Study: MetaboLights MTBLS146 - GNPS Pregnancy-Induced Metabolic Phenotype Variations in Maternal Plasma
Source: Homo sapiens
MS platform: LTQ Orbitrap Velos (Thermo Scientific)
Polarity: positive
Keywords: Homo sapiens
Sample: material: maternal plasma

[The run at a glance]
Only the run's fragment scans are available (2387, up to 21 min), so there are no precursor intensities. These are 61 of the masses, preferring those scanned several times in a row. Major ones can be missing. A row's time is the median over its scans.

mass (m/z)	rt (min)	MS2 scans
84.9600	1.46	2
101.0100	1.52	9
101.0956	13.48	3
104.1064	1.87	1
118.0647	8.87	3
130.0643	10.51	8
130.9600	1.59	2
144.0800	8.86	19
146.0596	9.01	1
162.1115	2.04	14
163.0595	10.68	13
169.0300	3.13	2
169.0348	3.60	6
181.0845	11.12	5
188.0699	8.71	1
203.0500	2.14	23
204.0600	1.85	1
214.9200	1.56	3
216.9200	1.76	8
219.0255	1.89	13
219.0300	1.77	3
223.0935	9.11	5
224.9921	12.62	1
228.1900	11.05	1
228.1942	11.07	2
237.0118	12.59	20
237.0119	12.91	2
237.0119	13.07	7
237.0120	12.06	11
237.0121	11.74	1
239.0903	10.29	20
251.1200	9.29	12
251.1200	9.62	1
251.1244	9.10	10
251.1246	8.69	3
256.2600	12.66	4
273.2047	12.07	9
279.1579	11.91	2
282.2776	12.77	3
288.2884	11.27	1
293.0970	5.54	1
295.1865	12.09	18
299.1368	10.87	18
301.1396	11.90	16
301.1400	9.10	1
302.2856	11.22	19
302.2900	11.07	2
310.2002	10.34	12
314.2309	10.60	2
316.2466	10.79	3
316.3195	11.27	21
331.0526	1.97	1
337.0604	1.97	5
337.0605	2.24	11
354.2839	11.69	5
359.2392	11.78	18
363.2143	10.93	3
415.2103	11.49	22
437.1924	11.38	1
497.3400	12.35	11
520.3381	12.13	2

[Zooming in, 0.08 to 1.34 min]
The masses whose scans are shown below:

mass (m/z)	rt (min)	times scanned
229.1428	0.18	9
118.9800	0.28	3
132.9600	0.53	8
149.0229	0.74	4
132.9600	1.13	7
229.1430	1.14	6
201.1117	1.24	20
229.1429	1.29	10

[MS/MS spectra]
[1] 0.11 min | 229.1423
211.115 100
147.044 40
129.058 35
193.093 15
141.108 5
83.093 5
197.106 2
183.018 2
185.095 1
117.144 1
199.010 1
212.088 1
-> Tentative composition C12H21O4+. This scan alone may not settle the call. Much of the strong signal is not assigned to this ion.

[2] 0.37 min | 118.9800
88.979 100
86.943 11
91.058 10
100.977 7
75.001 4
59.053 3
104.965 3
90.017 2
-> Likely inorganic or metal-containing ion. This scan alone may not settle the call.

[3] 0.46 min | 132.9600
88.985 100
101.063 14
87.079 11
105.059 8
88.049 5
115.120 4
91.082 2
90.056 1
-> Likely inorganic or metal-containing ion. This scan alone may not settle the call.

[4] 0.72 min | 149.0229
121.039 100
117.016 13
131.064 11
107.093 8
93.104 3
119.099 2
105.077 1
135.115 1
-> Tentative composition C8H5O3+. This scan alone may not settle the call. Much of the strong signal is not assigned to this ion.

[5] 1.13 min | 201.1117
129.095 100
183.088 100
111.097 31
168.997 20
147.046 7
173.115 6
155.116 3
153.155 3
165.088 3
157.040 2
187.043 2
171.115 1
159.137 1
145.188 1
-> Tentative composition C10H17O4+. This scan alone may not settle the call. Much of the strong signal is not assigned to this ion.

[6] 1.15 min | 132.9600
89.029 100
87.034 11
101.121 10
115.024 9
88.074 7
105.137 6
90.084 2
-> Likely inorganic or metal-containing ion. This scan alone may not settle the call.

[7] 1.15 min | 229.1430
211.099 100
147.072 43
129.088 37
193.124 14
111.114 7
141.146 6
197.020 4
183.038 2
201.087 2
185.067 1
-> Tentative composition C12H21O4+. This scan alone may not settle the call. Much of the strong signal is not assigned to this ion.

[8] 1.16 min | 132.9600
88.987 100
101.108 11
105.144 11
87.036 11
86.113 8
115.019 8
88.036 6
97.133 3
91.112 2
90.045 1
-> Likely inorganic or metal-containing ion. This scan alone may not settle the call.

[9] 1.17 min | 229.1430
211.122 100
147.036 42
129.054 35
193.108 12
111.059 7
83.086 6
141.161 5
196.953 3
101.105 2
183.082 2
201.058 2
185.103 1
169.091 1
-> Tentative composition C12H21O4+. This scan alone may not settle the call. Much of the strong signal is not assigned to this ion.

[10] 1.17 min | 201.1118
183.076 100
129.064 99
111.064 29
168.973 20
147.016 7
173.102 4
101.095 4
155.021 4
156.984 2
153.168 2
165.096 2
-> Tentative composition C10H17O4+. This scan alone may not settle the call. Much of the strong signal is not assigned to this ion.

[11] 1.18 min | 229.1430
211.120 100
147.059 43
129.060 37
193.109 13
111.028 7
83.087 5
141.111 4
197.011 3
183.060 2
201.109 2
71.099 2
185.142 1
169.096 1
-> Composition C12H21O4+; not identified further. This scan alone may not settle the call. Much of the strong signal is not assigned to this ion.

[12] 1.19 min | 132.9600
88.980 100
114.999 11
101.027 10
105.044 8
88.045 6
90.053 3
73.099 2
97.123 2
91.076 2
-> Likely inorganic or metal-containing ion.

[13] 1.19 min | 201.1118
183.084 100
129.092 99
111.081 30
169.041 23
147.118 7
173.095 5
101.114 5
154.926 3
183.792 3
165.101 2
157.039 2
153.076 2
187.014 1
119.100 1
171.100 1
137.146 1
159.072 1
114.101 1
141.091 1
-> Tentative composition C10H17O4+. This scan alone may not settle the call.
Assigned peaks:
- 129.092: C7H13O2+ (C3H4O2 lost)
- 111.081: C7H11O+ (C3H6O3 lost)

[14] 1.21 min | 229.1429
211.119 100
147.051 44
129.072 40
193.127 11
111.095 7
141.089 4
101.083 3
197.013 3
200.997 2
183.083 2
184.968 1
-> Tentative composition C12H21O4+. This scan alone may not settle the call. Much of the strong signal is not assigned to this ion.

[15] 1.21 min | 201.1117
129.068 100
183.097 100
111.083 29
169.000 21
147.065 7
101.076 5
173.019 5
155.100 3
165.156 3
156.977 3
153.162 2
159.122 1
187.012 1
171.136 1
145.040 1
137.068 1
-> Tentative composition C10H17O4+. This scan alone may not settle the call. Much of the strong signal is not assigned to this ion.

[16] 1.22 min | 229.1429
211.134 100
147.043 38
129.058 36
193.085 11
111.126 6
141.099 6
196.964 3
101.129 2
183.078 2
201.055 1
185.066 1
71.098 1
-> Tentative composition C12H21O4+. This scan alone may not settle the call.
Assigned peaks:
- 211.134: C12H19O3+ (H2O lost)

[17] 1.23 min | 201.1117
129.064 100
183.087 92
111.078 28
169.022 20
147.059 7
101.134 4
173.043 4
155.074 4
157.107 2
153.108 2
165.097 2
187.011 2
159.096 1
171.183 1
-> Tentative composition C10H17O4+. This scan alone may not settle the call. Much of the strong signal is not assigned to this ion.

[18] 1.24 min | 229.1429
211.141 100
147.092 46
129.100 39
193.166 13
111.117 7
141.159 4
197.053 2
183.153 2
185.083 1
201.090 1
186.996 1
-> Tentative composition C12H21O4+. This scan alone may not settle the call. Much of the strong signal is not assigned to this ion.

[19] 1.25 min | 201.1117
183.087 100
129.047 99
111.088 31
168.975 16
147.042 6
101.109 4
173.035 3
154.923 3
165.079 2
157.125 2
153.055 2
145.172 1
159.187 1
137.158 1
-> Tentative composition C10H17O4+. This scan alone may not settle the call. Much of the strong signal is not assigned to this ion.

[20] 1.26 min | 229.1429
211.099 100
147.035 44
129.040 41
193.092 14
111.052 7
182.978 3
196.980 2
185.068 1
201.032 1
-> Composition C12H21O4+; not identified further. This scan alone may not settle the call. Much of the strong signal is not assigned to this ion.

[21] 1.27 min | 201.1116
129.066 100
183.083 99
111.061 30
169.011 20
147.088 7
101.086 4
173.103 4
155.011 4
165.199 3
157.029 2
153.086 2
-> Tentative composition C10H17O4+. This scan alone may not settle the call. Much of the strong signal is not assigned to this ion.

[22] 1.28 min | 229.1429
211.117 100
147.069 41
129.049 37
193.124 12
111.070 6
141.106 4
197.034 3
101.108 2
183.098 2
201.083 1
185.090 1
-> Tentative composition C12H21O4+. This scan alone may not settle the call. Much of the strong signal is not assigned to this ion.

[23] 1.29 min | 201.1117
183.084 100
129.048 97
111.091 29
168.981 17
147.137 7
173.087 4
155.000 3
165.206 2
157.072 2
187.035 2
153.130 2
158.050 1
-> Tentative composition C10H17O4+. This scan alone may not settle the call. Much of the strong signal is not assigned to this ion.

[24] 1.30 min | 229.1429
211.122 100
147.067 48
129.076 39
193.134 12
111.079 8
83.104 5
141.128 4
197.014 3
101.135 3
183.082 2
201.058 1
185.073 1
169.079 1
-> Composition C12H21O4+; not identified further. This scan alone may not settle the call. Much of the strong signal is not assigned to this ion.

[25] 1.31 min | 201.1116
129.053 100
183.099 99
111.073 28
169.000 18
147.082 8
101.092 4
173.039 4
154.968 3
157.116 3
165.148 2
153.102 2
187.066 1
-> Tentative composition C10H17O4+. This scan alone may not settle the call.

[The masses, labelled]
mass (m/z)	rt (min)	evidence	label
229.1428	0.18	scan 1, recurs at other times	tentatively C12H21O4+ (the spectrum may be mixed) (perhaps background, or a peak's tail)
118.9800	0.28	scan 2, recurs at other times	probably an inorganic or metal-containing ion (perhaps background, or a peak's tail)
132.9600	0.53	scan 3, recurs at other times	probably an inorganic or metal-containing ion (perhaps background, or a peak's tail)
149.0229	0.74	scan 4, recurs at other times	tentatively C8H5O3+ (the spectrum may be mixed) (perhaps background, or a peak's tail)
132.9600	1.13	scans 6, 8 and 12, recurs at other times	probably an inorganic or metal-containing ion (perhaps background, or a peak's tail)
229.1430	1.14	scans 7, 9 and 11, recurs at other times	tentatively C12H21O4+ (the spectrum may be mixed) (perhaps background, or a peak's tail)
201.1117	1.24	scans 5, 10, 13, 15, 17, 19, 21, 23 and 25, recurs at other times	tentatively C10H17O4+ (the spectrum may be mixed) (perhaps background, or a peak's tail)
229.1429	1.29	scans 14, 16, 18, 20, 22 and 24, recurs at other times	tentatively C12H21O4+ (the spectrum may be mixed) (perhaps background, or a peak's tail)